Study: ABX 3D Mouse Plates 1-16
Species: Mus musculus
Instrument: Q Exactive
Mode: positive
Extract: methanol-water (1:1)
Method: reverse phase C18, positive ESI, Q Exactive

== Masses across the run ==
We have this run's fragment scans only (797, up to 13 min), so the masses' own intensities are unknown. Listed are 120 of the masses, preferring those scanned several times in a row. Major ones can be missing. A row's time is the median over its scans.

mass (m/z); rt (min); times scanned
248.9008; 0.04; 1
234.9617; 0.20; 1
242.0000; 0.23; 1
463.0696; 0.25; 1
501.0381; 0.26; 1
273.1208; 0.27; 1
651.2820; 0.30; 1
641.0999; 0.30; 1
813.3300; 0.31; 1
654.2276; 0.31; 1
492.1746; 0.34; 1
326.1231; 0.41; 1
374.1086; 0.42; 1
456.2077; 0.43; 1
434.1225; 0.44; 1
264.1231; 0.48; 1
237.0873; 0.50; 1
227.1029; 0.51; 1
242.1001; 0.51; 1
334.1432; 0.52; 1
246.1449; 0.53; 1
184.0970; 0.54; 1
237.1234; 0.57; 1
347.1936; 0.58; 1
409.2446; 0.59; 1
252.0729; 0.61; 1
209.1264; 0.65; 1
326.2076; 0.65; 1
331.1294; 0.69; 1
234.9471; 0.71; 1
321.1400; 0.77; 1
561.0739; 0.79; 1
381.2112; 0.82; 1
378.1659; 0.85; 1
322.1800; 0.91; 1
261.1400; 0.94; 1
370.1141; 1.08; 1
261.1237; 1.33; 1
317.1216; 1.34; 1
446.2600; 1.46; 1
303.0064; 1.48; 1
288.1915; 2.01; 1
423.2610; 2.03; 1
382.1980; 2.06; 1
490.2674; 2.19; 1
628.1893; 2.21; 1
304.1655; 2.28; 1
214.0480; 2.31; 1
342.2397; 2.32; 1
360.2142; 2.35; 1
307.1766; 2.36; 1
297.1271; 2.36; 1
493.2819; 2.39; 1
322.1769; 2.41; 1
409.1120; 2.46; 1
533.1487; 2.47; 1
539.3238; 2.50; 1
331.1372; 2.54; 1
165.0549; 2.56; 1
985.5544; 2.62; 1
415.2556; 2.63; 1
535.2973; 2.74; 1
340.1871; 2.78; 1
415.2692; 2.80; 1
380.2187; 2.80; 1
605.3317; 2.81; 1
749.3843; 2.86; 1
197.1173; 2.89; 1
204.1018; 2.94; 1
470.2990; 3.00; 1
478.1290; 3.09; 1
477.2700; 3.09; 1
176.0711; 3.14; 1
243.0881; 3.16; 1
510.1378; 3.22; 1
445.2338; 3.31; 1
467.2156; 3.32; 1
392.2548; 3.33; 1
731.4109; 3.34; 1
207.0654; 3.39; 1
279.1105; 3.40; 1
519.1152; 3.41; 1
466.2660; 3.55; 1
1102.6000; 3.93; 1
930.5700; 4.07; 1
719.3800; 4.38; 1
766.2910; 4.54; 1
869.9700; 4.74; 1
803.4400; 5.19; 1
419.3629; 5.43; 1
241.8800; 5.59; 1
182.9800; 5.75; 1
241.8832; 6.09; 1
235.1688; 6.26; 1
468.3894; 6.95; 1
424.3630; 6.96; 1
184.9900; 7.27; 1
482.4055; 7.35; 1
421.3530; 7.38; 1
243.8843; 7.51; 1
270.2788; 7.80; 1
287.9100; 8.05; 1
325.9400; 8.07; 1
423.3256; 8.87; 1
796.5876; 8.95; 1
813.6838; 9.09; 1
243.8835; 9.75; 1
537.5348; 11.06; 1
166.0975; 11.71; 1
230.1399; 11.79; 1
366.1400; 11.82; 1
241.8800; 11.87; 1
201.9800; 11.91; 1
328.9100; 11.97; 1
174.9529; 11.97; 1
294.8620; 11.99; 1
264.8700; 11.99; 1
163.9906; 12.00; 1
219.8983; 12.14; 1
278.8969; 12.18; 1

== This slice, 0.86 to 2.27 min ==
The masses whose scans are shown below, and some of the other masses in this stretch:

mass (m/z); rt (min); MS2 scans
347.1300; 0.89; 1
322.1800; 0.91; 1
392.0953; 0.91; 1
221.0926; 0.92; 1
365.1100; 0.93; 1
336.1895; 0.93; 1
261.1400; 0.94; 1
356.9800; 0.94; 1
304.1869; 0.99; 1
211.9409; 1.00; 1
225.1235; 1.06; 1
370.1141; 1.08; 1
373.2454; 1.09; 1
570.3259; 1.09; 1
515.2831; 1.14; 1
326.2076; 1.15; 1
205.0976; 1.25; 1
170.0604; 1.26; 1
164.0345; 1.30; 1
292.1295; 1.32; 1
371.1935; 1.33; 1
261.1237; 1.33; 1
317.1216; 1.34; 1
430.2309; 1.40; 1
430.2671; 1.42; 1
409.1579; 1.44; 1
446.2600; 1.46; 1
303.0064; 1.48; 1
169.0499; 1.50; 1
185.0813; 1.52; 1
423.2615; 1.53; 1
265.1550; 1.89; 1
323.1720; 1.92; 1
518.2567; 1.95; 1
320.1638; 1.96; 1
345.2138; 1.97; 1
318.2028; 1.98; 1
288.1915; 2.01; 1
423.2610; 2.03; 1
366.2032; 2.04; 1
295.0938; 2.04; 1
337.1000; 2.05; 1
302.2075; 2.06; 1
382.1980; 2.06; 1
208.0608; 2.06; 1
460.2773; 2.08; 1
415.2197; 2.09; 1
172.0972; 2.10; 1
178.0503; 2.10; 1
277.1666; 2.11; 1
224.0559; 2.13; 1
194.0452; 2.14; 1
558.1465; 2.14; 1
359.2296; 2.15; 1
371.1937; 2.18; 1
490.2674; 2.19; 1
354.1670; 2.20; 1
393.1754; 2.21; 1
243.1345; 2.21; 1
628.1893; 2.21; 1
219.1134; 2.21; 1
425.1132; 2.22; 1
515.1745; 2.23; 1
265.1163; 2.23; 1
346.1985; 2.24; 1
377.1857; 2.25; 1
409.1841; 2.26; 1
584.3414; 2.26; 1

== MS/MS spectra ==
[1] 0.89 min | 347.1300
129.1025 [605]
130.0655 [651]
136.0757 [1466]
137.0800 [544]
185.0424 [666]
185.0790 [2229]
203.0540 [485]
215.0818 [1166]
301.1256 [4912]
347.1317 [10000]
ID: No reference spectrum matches. Formula: undetermined. Mass differences fit CH2O2 to 301.1256. Small ions: 130.0655 C9H8N+, 129.1025 C6H13N2O+.

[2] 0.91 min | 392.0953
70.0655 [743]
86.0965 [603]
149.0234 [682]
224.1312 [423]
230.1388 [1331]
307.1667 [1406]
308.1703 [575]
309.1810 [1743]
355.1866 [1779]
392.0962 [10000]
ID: The ion is C16H19NNaO9+. This ion alone may not settle the call.

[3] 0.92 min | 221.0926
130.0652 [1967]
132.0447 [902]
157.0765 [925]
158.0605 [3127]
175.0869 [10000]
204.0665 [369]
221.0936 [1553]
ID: [M+H]+ of C11H12N2O3; best candidate, uncertain: Oxindolylalanine, NC(CC1C(=O)Nc2ccccc21)C(=O)O. Estimated probability 0.64.
Possible structures for C11H12N2O3 [M+H]+ (probability):
  Oxindolylalanine, NC(CC1C(=O)Nc2ccccc21)C(=O)O: 0.64
  O=C(O)C1CC2c3ccccc3NOC2N1: 0.04
  2-(3-amino-2-oxo-3,4-dihydro-1H-quinolin-4-yl)acetic acid, NC1C(=O)Nc2ccccc2C1CC(=O)O: 0.04
  O=C(O)C1CC2(O)c3ccccc3NC2N1: 0.03
  other: 0.25
Peak formulas, by exact mass:
  130.0652 C9H8N+ (loss of C2H5NO3)
  132.0447 C8H6NO+ (loss of C3H7NO2)
  157.0765 C10H9N2+ (loss of CH2O2 + H2O)
  158.0605 C10H8NO+ (loss of CH5NO2)
  175.0869 C10H11N2O+ (loss of CH2O2)
  221.0936 C11H13N2O3+ (precursor)

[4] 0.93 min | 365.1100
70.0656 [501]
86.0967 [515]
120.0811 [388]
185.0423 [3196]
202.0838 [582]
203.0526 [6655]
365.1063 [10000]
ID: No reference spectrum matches. Ranked ion formulas (unconfirmed): C16H21N4O2S2+ 0.46. Small ions: 120.0811 C8H10N+, 86.0967 C5H12N+, 70.0656 C4H8N+.

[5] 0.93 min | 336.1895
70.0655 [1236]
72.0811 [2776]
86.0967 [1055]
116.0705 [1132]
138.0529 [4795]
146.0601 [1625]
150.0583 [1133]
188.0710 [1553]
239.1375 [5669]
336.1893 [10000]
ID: Likely formula C15H27N3O4 ([M+Na]+, ion C15H27N3NaO4+). Estimated probability 0.95.
Possible structures for C15H27N3O4 [M+Na]+ (probability):
  Val-Val-Pro, CC(C)C(N)C(=O)NC(C(=O)N1CCCC1C(=O)O)C(C)C: 0.44
  other: 0.56
Peak formulas, by exact mass:
  70.0655 C4H8N+
  72.0811 C4H10N+
  86.0967 C5H12N+
  116.0705 C5H10NO2+
  138.0529 C5H9NNaO2+
  146.0601 C9H8NO+
  239.1375 C10H20N2NaO3+ (loss of C5H7NO)
  336.1893 C15H27N3NaO4+ (precursor)

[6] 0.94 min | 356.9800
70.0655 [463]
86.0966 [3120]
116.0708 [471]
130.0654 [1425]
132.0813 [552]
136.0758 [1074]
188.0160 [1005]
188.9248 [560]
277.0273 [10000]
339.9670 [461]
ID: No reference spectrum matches. Formula: undetermined. Small ions: 136.0758 C8H10NO+, 132.0813 C9H10N+, 130.0654 C9H8N+, 86.0966 C5H12N+. Often a marker: 86.0966 (leucine or isoleucine immonium); isomers are possible.

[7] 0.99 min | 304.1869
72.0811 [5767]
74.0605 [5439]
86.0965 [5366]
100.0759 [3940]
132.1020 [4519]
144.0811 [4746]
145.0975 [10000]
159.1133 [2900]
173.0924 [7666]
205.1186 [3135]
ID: Likely formula C13H25N3O5 ([M+H]+, ion C13H26N3O5+). Estimated probability 0.95.
Possible structures for C13H25N3O5 [M+H]+ (probability):
  Thr-Ala-Ile, CCC(C)C(NC(=O)C(C)NC(=O)C(N)C(C)O)C(=O)O: 0.26
  Thr-Ala-Leu, CC(C)CC(NC(=O)C(C)NC(=O)C(N)C(C)O)C(=O)O: 0.09
  other: 0.65
Peak formulas, by exact mass:
  72.0811 C4H10N+
  74.0605 C3H8NO+
  86.0965 C5H12N+
  100.0759 C5H10NO+
  132.1020 C6H14NO2+
  144.0811 C10H10N+
  145.0975 C6H13N2O2+
  159.1133 C7H15N2O2+
  173.0924 C7H13N2O3+
  205.1186 C8H17N2O4+ (loss of C5H9NO)

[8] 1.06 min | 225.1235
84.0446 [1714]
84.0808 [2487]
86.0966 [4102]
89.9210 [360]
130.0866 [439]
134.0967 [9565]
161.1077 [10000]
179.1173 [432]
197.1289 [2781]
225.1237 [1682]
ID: [M+H]+ of C11H16N2O3; best candidate, uncertain: 2-amino-6-(2-formylpyrrol-1-yl)hexanoic acid, NC(CCCCn1cccc1C=O)C(=O)O. Estimated probability 0.52.
Possible structures for C11H16N2O3 [M+H]+ (probability):
  2-amino-6-(2-formylpyrrol-1-yl)hexanoic acid, NC(CCCCn1cccc1C=O)C(=O)O: 0.52
  other: 0.48
Peak formulas, by exact mass:
  84.0446 C4H6NO+
  84.0808 C5H10N+
  86.0966 C5H12N+
  130.0866 C6H12NO2+ (loss of C5H5NO)
  134.0967 C9H12N+ (loss of C2H5NO3)
  161.1077 C10H13N2+ (loss of CH2O2 + H2O)
  179.1173 C10H15N2O+ (loss of CH2O2)
  197.1289 C10H17N2O2+ (loss of CO)
  225.1237 C11H17N2O3+ (precursor)

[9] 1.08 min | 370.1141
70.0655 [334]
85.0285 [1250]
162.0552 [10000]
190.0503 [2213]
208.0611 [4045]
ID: Likely formula C16H19NO9 ([M+H]+, ion C16H20NO9+). Estimated probability 0.97.
Possible structures for C16H19NO9 [M+H]+ (probability):
  7-hydroxy-2-oxindole-3-acetic acid beta-glucoside, O=C(O)CC1C(=O)Nc2c(OC3OC(CO)C(O)C(O)C3O)cccc21: 0.14
  other: 0.86
Peak formulas, by exact mass:
  85.0285 C4H5O2+
  162.0552 C9H8NO2+
  190.0503 C10H8NO3+
  208.0611 C10H10NO4+

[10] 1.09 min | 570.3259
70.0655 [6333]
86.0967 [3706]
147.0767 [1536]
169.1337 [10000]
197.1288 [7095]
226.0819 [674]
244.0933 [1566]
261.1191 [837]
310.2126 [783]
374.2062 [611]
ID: Likely formula C25H43N7O8 ([M+H]+, ion C25H44N7O8+). Estimated probability 0.97.
Peak formulas, by exact mass:
  70.0655 C4H8N+
  86.0967 C5H12N+
  147.0767 C5H11N2O3+
  169.1337 C9H17N2O+
  197.1288 C10H17N2O2+
  226.0819 C9H12N3O4+
  261.1191 C9H17N4O5+
  310.2126 C16H28N3O3+

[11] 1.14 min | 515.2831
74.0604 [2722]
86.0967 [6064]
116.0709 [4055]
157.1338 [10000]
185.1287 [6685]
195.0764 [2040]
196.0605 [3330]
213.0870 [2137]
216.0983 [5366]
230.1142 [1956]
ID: Likely formula C22H38N6O8 ([M+H]+, ion C22H39N6O8+). Estimated probability 0.92. Class: Polypeptides.
Possible structures for C22H38N6O8 [M+H]+ (probability):
  CC(C)CC(NC(=O)C(C)N)C(=O)NC(C(=O)NC(CC(N)=O)C(=O)N1CCCC1C(=O)O)C(C)O (in silico): 0.17
  other: 0.83
Peak formulas, by exact mass:
  74.0604 C3H8NO+
  86.0967 C5H12N+
  116.0709 C5H10NO2+
  157.1338 C8H17N2O+
  185.1287 C9H17N2O2+
  195.0764 C9H11N2O3+
  196.0605 C9H10NO4+
  213.0870 C9H13N2O4+
  216.0983 C8H14N3O4+
  230.1142 C9H16N3O4+

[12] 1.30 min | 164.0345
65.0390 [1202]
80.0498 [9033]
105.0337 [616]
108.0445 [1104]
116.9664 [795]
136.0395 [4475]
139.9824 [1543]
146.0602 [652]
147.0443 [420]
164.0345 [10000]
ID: The ion is C8H6NO3+. Estimated probability 1.00.
Possible structures for C8H5NO3 [M+H]+ (probability):
  O=c1[nH]c2ccccc2oc1=O: 0.15
  O=C1Oc2ccccc2C1=NO (in silico): 0.04
  other: 0.81
Peak formulas, by exact mass:
  65.0390 C5H5+ (loss of C3HNO3)
  80.0498 C5H6N+ (loss of C3O3)
  105.0337 C7H5O+ (loss of CHNO2)
  108.0445 C6H6NO+ (loss of C2O2)
  136.0395 C7H6NO2+ (loss of CO)
  164.0345 C8H6NO3+ (precursor)

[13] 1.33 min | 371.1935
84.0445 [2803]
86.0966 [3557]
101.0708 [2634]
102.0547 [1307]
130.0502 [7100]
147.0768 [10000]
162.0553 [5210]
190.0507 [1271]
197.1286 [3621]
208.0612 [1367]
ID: Likely formula C16H26N4O6 ([M+H]+, ion C16H27N4O6+). Estimated probability 0.77.
Possible structures for C16H26N4O6 [M+H]+ (probability):
  CC(C)CC(NC(=O)C1CCC(=O)N1)C(=O)NC(CCC(N)=O)C(=O)O (in silico): 0.07
  CCC(C)C(NC(=O)C1CCC(=O)N1)C(=O)NC(CCC(N)=O)C(=O)O (in silico): 0.05
  other: 0.88
Peak formulas, by exact mass:
  84.0445 C4H6NO+
  86.0966 C5H12N+
  101.0708 C4H9N2O+
  102.0547 C4H8NO2+
  130.0502 C5H8NO3+
  147.0768 C5H11N2O3+
  162.0553 C9H8NO2+
  190.0507 C10H8NO3+
  197.1286 C10H17N2O2+
  208.0612 C10H10NO4+

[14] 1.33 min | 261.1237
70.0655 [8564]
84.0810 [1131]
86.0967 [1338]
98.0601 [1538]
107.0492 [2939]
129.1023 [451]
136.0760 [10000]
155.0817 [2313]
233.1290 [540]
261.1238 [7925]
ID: C14H16N2O3, seen as [M+H]+. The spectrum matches cyclo(tyrosyl-prolyl), O=C1C(Cc2ccc(O)cc2)N=C(O)C2CCCN12 (MSI level 2). Regioisomers cannot be ruled out by MS2.
Peak formulas, by exact mass:
  70.0655 C4H8N+ pyrrolinium (proline/pyrrolidine immonium)
  98.0601 C5H8NO+
  107.0492 C7H7O+ hydroxybenzyl
  136.0760 C8H10NO+ tyrosine immonium
  155.0817 C7H11N2O2+ (piece *C1N=C(O)C2CCCN2C1=O)
  233.1290 C13H17N2O2+ (loss of CO)
  261.1238 C14H17N2O3+ (precursor)

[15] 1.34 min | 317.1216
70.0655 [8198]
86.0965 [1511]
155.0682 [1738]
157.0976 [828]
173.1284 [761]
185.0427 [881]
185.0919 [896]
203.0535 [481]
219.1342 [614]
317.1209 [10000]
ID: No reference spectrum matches. Formula: undetermined. Mass differences fit C6H10O5 to 155.0682. Small ions: 157.0976 C7H13N2O2+, 86.0965 C5H12N+, 70.0655 C4H8N+. Often a marker: 86.0965 (leucine or isoleucine immonium), 70.0655 (proline immonium); isomers are possible.

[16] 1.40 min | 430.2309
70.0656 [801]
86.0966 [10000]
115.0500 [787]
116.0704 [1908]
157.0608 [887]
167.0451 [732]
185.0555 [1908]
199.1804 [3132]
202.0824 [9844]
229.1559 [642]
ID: Likely formula C18H31N5O7 ([M+H]+, ion C18H32N5O7+). Estimated probability 0.90.
Possible structures for C18H31N5O7 [M+H]+ (probability):
  CC(C)CC(NC(=O)C(CC(N)=O)NC(=O)C(N)CO)C(=O)N1CCCC1C(=O)O (in silico): 0.06
  CCC(C)C(NC(=O)C(CC(N)=O)NC(=O)C(N)CO)C(=O)N1CCCC1C(=O)O (in silico): 0.05
  other: 0.89
Peak formulas, by exact mass:
  70.0656 C4H8N+
  86.0966 C5H12N+
  115.0500 C4H7N2O2+
  116.0704 C5H10NO2+
  157.0608 C6H9N2O3+
  167.0451 C7H7N2O3+
  185.0555 C7H9N2O4+
  199.1804 C11H23N2O+
  202.0824 C7H12N3O4+
  229.1559 C11H21N2O3+

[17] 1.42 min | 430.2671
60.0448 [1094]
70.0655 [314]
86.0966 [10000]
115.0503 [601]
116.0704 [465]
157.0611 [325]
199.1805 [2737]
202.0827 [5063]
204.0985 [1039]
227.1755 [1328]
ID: Likely formula C19H35N5O6 ([M+H]+, ion C19H36N5O6+). Estimated probability 0.94.
Peak formulas, by exact mass:
  60.0448 C2H6NO+
  86.0966 C5H12N+
  115.0503 C4H7N2O2+
  116.0704 C5H10NO2+
  199.1805 C11H23N2O+
  202.0827 C7H12N3O4+
  204.0985 C7H14N3O4+
  227.1755 C12H23N2O2+

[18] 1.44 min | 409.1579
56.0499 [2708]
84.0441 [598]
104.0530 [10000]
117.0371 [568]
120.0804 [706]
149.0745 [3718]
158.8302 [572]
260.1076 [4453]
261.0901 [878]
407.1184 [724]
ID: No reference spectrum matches. Ranked ion formulas (unconfirmed): C23H25N2O3S+ 0.72. If right, neutral C23H24N2O3S, [M+H]+. Under C23H25N2O3S+: assigned product ions: 261.0901 C18H13O2+, 260.1076 C18H14NO+, 149.0745 C5H13N2OS+, 120.0804 C8H10N+, 117.0371 C5H9OS+, 104.0530 C4H10NS+, 84.0441 C4H6NO+, 56.0499 C3H6N+.

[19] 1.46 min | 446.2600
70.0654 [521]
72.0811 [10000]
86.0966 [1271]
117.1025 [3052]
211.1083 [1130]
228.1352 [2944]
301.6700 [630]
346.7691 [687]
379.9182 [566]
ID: Likely formula C19H35N5O7 ([M+H]+, ion C19H36N5O7+). Estimated probability 0.95.
Possible structures for C19H35N5O7 [M+H]+ (probability):
  CC(C)CC(NC(=O)C(CO)NC(=O)C(CCC(N)=O)NC(=O)C(N)C(C)C)C(=O)O (in silico): 0.10
  CCC(C)C(NC(=O)C(CO)NC(=O)C(CCC(N)=O)NC(=O)C(N)C(C)C)C(=O)O (in silico): 0.05
  other: 0.85
Peak formulas, by exact mass:
  70.0654 C4H8N+
  72.0811 C4H10N+
  86.0966 C5H12N+
  117.1025 C5H13N2O+
  211.1083 C10H15N2O3+
  228.1352 C10H18N3O3+

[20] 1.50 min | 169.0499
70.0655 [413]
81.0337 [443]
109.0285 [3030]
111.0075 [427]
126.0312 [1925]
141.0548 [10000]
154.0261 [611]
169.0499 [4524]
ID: Likely formula C8H8O4 ([M+H]+, ion C8H9O4+). Estimated probability 0.83.
Peak formulas, by exact mass:
  81.0337 C5H5O+ (loss of C3H4O3)
  109.0285 C6H5O2+ (loss of C2H4O2)
  111.0075 C5H3O3+ (loss of C3H6O)
  126.0312 C6H6O3+•
  141.0548 C7H9O3+ (loss of CO)
  169.0499 C8H9O4+ (precursor)

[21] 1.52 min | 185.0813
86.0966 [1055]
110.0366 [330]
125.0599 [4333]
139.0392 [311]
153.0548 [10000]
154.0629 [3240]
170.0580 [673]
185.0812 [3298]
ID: Neutral formula C9H12O4 ([M+H]+); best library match 3,4,5-Trimethoxyphenol, SMILES COc1cc(O)cc(OC)c1OC.
Peak formulas, by exact mass:
  125.0599 C7H9O2+ (loss of C2H4O2)
  139.0392 C7H7O3+ (loss of C2H6O)
  153.0548 C8H9O3+ (loss of CH4O)
  154.0629 C8H10O3+•
  185.0812 C9H13O4+ (precursor)

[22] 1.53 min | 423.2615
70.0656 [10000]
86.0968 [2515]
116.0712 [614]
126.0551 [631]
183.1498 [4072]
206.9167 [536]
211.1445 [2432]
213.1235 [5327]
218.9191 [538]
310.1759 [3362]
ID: Likely formula C21H34N4O5 ([M+H]+, ion C21H35N4O5+). Estimated probability 0.98. Class: Polypeptides.
Possible structures for C21H34N4O5 [M+H]+ (probability):
  CC(C)CC(N)C(=O)N1CCCC1C(=O)N1CCCC1C(=O)N1CCCC1C(=O)O (in silico): 0.12
  CCC(C)C(N)C(=O)N1CCCC1C(=O)N1CCCC1C(=O)N1CCCC1C(=O)O (in silico): 0.09
  other: 0.79
Peak formulas, by exact mass:
  70.0656 C4H8N+
  86.0968 C5H12N+
  116.0712 C5H10NO2+
  126.0551 C6H8NO2+
  183.1498 C10H19N2O+
  211.1445 C11H19N2O2+
  213.1235 C10H17N2O3+
  310.1759 C15H24N3O4+

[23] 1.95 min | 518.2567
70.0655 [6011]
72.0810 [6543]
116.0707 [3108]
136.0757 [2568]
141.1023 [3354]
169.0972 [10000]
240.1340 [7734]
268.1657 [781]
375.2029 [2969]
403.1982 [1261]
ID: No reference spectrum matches. Formula: undetermined. Small ions: 141.1023 C7H13N2O+, 116.0707 C5H10NO2+, 72.0810 C4H10N+, 70.0655 C4H8N+. Often a marker: 70.0655 (proline immonium); isomers are possible.

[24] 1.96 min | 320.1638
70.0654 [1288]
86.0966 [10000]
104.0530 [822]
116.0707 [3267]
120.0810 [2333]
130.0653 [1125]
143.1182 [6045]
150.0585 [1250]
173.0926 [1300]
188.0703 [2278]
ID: Likely formula C13H25N3O4S ([M+H]+, ion C13H26N3O4S+). Estimated probability 0.89.
Peak formulas, by exact mass:
  70.0654 C4H8N+
  86.0966 C5H12N+
  104.0530 C4H10NS+
  116.0707 C5H10NO2+
  120.0810 C8H10N+
  130.0653 C9H8N+
  143.1182 C7H15N2O+
  150.0585 C5H12NO2S+
  173.0926 C7H13N2O3+

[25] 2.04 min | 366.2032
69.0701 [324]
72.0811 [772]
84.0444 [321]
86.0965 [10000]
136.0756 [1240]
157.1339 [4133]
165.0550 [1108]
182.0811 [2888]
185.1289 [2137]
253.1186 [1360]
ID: Likely formula C18H27N3O5 ([M+H]+, ion C18H28N3O5+). Estimated probability 0.99.
Possible structures for C18H27N3O5 [M+H]+ (probability):
  Ile-Ala-Tyr, CCC(C)C(N)C(=O)NC(C)C(=O)NC(Cc1ccc(O)cc1)C(=O)O: 0.17
  Ala-Ile-Tyr, CCC(C)C(NC(=O)C(C)N)C(=O)NC(Cc1ccc(O)cc1)C(=O)O: 0.10
  Leu-Ala-Tyr, CC(C)CC(N)C(=O)NC(C)C(=O)NC(Cc1ccc(O)cc1)C(=O)O: 0.06
  other: 0.67
Peak formulas, by exact mass:
  72.0811 C4H10N+
  86.0965 C5H12N+
  136.0756 C8H10NO+
  157.1339 C8H17N2O+
  165.0550 C9H9O3+
  182.0811 C9H12NO3+
  185.1289 C9H17N2O2+
  253.1186 C12H17N2O4+

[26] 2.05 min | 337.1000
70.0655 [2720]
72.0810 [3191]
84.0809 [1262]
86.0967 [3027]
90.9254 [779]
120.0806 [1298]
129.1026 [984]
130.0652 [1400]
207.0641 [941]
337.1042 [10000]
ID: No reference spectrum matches. Ranked ion formulas (unconfirmed): C13H18N2NaO7+ 0.10. Small ions: 130.0652 C9H8N+, 129.1026 C6H13N2O+, 120.0806 C8H10N+, 86.0967 C5H12N+, 84.0809 C5H10N+, 72.0810 C4H10N+, 70.0655 C4H8N+. Often a marker: 130.0652 (indole methylene), 120.0806 (phenylalanine immonium), 86.0967 (leucine or isoleucine immonium); isomers are possible.

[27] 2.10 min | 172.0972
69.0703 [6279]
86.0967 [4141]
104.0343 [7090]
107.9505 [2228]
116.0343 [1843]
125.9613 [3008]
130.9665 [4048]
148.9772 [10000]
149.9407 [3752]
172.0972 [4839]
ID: The ion is C8H14NO3+. A better scan would help confirm this.

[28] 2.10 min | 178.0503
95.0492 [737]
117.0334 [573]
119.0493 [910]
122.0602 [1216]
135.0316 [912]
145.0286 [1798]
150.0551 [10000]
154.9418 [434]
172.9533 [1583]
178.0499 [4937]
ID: Likely formula C9H7NO3 ([M+H]+, ion C9H8NO3+). Estimated probability 0.79.
Possible structures for C9H7NO3 [M+H]+ (probability):
  5-Methoxyisatin, COc1ccc2c(c1)C(=O)C(=O)N2: 0.18
  other: 0.82
Peak formulas, by exact mass:
  95.0492 C6H7O+ (loss of C3HNO2)
  117.0334 C8H5O+ (loss of CH3NO2)
  119.0493 C8H7O+ (loss of CHNO2)
  122.0602 C7H8NO+ (loss of C2O2)
  150.0551 C8H8NO2+ (loss of CO)
  178.0499 C9H8NO3+ (precursor)

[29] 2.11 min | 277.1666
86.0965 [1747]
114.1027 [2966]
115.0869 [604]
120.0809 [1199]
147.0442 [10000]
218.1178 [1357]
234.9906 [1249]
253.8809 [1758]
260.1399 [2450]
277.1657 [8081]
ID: Likely Coumaroyl agmatine, NC(N)=NCCCCNC(=O)C=Cc1ccc(O)cc1 (C14H20N4O2, [M+H]+). Estimated probability 0.79.
Possible structures for C14H20N4O2 [M+H]+ (probability):
  Coumaroyl agmatine, NC(N)=NCCCCNC(=O)C=Cc1ccc(O)cc1: 0.79
  other: 0.21
Peak formulas, by exact mass:
  86.0965 C5H12N+
  114.1027 C5H12N3+ (piece *CCCCN=C(N)N)
  115.0869 C5H11N2O+
  120.0809 C8H10N+
  147.0442 C9H7O2+ coumaroyl acylium
  218.1178 C13H16NO2+ (piece *CCCCNC(=O)C=Cc1ccc(O)cc1)
  260.1399 C14H18N3O2+ (loss of NH3)
  277.1657 C14H21N4O2+ (precursor)

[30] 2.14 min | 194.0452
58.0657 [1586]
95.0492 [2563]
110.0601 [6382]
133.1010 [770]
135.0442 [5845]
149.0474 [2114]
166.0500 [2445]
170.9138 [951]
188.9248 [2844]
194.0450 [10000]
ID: [M+H-H2O]+ of C9H9NO5; best candidate, uncertain: DIMBOA, COc1ccc2c(c1)OC(O)C(=O)N2O. Estimated probability 0.57.
Possible structures for C9H9NO5 [M+H-H2O]+ (probability):
  DIMBOA, COc1ccc2c(c1)OC(O)C(=O)N2O: 0.57
  other: 0.43
Peak formulas, by exact mass:
  95.0492 C6H7O+ (loss of C3HNO3)
  110.0601 C6H8NO+ (loss of C3O3)
  135.0442 C8H7O2+ (loss of CHNO2)
  149.0474 C8H7NO2+•
  166.0500 C8H8NO3+ (loss of CO)
  194.0450 C9H8NO4+ (precursor)

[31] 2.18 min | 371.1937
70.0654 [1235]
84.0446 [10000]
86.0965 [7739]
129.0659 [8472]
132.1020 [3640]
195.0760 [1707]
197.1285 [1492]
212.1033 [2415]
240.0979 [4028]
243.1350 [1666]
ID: Likely formula C16H26N4O6 ([M+H]+, ion C16H27N4O6+). Estimated probability 0.81.
Possible structures for C16H26N4O6 [M+H]+ (probability):
  CC(C)CC(NC(=O)C(CCC(N)=O)NC(=O)C1CCC(=O)N1)C(=O)O (in silico): 0.09
  CCC(C)C(NC(=O)C(CCC(N)=O)NC(=O)C1CCC(=O)N1)C(=O)O (in silico): 0.03
  other: 0.88
Peak formulas, by exact mass:
  70.0654 C4H8N+
  84.0446 C4H6NO+
  86.0965 C5H12N+
  129.0659 C5H9N2O2+
  132.1020 C6H14NO2+
  195.0760 C9H11N2O3+
  197.1285 C10H17N2O2+
  212.1033 C9H14N3O3+
  240.0979 C10H14N3O4+
  243.1350 C11H19N2O4+

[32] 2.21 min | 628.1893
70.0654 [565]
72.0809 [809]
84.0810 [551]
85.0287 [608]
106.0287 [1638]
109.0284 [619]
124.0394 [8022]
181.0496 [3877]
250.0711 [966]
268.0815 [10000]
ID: Likely formula C27H33NO16 ([M+H]+, ion C27H34NO16+). Estimated probability 0.85.
Peak formulas, by exact mass:
  70.0654 C4H8N+
  72.0809 C4H10N+
  84.0810 C5H10N+
  85.0287 C4H5O2+
  106.0287 C6H4NO+
  109.0284 C6H5O2+
  124.0394 C6H6NO2+
  181.0496 C9H9O4+
  250.0711 C12H12NO5+
  268.0815 C12H14NO6+

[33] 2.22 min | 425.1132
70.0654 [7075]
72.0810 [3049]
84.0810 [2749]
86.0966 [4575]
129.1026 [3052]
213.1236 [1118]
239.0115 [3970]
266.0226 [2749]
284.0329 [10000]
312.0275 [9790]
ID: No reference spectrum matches. Ranked ion formulas (unconfirmed): C17H21N4O7S+ 0.50. If right, neutral C17H20N4O7S, [M+H]+. Under C17H21N4O7S+: assigned product ions: 312.0275 C11H10N3O6S+, 284.0329 C10H10N3O5S+, 266.0226 C10H8N3O4S+, 239.0115 C9H7N2O4S+, 213.1236 C10H17N2O3+, 129.1026 C6H13N2O+, 86.0966 C5H12N+, 84.0810 C5H10N+, 72.0810 C4H10N+, 70.0654 C4H8N+.

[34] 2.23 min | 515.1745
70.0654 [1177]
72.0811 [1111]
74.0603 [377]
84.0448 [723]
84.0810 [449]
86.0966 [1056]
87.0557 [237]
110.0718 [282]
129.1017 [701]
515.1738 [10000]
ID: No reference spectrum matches. Formula: undetermined. Small ions: 87.0557 C3H7N2O+, 86.0966 C5H12N+, 84.0810 C5H10N+, 84.0448 C4H6NO+, 74.0603 C3H8NO+, 72.0811 C4H10N+, 70.0654 C4H8N+. Often a marker: 86.0966 (leucine or isoleucine immonium), 84.0810 (lysine or pipecolate immonium), 84.0448 (glutamate or glutamine fragment); isomers are possible.

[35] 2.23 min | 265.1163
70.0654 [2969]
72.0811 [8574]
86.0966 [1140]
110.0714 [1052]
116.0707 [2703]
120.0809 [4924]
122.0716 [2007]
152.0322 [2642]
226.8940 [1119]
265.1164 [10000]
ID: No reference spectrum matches. Formula: undetermined. Small ions: 120.0809 C8H10N+, 116.0707 C5H10NO2+, 110.0714 C5H8N3+, 86.0966 C5H12N+, 72.0811 C4H10N+, 70.0654 C4H8N+. Often a marker: 120.0809 (phenylalanine immonium), 70.0654 (proline immonium); isomers are possible.

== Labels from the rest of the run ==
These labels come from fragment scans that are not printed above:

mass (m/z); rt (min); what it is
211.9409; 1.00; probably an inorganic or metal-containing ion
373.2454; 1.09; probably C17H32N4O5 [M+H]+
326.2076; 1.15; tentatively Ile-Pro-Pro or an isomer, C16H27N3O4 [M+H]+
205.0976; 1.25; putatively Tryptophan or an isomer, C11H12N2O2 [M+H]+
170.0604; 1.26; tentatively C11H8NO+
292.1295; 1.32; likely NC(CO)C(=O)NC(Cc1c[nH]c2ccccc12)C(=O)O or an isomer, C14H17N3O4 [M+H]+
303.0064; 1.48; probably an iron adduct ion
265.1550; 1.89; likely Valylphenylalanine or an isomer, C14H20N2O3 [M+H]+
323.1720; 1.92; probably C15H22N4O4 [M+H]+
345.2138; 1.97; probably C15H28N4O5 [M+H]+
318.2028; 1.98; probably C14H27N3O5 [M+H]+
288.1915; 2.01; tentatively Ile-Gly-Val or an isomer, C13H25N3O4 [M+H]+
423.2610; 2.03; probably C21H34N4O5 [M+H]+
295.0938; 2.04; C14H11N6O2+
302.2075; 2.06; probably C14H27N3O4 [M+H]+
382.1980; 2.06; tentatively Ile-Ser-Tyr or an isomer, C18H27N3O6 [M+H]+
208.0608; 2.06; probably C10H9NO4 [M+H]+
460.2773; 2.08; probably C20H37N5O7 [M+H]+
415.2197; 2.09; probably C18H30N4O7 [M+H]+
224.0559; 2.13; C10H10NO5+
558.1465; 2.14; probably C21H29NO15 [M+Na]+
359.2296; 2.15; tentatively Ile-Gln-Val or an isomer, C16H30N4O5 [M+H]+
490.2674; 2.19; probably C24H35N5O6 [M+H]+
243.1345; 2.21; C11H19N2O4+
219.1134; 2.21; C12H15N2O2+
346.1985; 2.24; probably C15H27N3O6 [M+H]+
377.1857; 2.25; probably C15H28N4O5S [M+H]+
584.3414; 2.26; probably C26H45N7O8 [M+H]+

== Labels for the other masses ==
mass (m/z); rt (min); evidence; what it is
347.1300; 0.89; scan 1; not assigned
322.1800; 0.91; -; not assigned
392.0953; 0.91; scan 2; probably C16H19NNaO9+
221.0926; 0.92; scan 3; tentatively Oxindolylalanine, C11H12N2O3 [M+H]+
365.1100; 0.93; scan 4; not assigned
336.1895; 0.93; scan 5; probably C15H27N3O4 [M+Na]+
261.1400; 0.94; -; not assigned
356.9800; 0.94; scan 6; not assigned
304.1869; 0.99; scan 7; probably C13H25N3O5 [M+H]+
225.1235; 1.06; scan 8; tentatively 2-amino-6-(2-formylpyrrol-1-yl)hexanoic acid, C11H16N2O3 [M+H]+
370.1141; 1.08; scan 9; probably C16H19NO9 [M+H]+
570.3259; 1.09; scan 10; probably C25H43N7O8 [M+H]+
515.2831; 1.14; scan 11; probably C22H38N6O8 [M+H]+
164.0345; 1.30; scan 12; C8H6NO3+
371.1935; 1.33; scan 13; probably C16H26N4O6 [M+H]+
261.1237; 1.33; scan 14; putatively cyclo(tyrosyl-prolyl), C14H16N2O3 [M+H]+
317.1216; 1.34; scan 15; not assigned
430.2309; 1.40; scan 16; probably C18H31N5O7 [M+H]+
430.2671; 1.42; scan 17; probably C19H35N5O6 [M+H]+
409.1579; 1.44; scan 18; not assigned
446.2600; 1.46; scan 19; probably C19H35N5O7 [M+H]+
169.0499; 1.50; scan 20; probably C8H8O4 [M+H]+
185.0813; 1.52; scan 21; putatively 3,4,5-Trimethoxyphenol, C9H12O4 [M+H]+
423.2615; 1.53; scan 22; probably C21H34N4O5 [M+H]+
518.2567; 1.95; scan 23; not assigned
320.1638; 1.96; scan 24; probably C13H25N3O4S [M+H]+
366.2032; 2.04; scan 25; probably C18H27N3O5 [M+H]+
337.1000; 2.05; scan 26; not assigned
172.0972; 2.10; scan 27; probably C8H14NO3+
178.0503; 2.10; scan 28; probably C9H7NO3 [M+H]+
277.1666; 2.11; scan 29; likely Coumaroyl agmatine, C14H20N4O2 [M+H]+
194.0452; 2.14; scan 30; tentatively DIMBOA, C9H9NO5 [M+H-H2O]+
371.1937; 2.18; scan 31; probably C16H26N4O6 [M+H]+
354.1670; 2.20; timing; probably [M+H-NH3]+ of the molecule that gives 371.1937 (C16H26N4O6)
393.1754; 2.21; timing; probably [M+Na]+ of the molecule that gives 371.1937 (C16H26N4O6)
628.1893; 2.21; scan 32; probably C27H33NO16 [M+H]+
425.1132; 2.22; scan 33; not assigned
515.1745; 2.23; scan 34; not assigned
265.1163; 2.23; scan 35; not assigned
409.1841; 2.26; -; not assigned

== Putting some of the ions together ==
- At 2.18 min, 3 masses probably come from one molecule, C16H26N4O6: 371.1937 [M+H]+, 393.1754 [M+Na]+ and 354.1670 [M+H-NH3]+.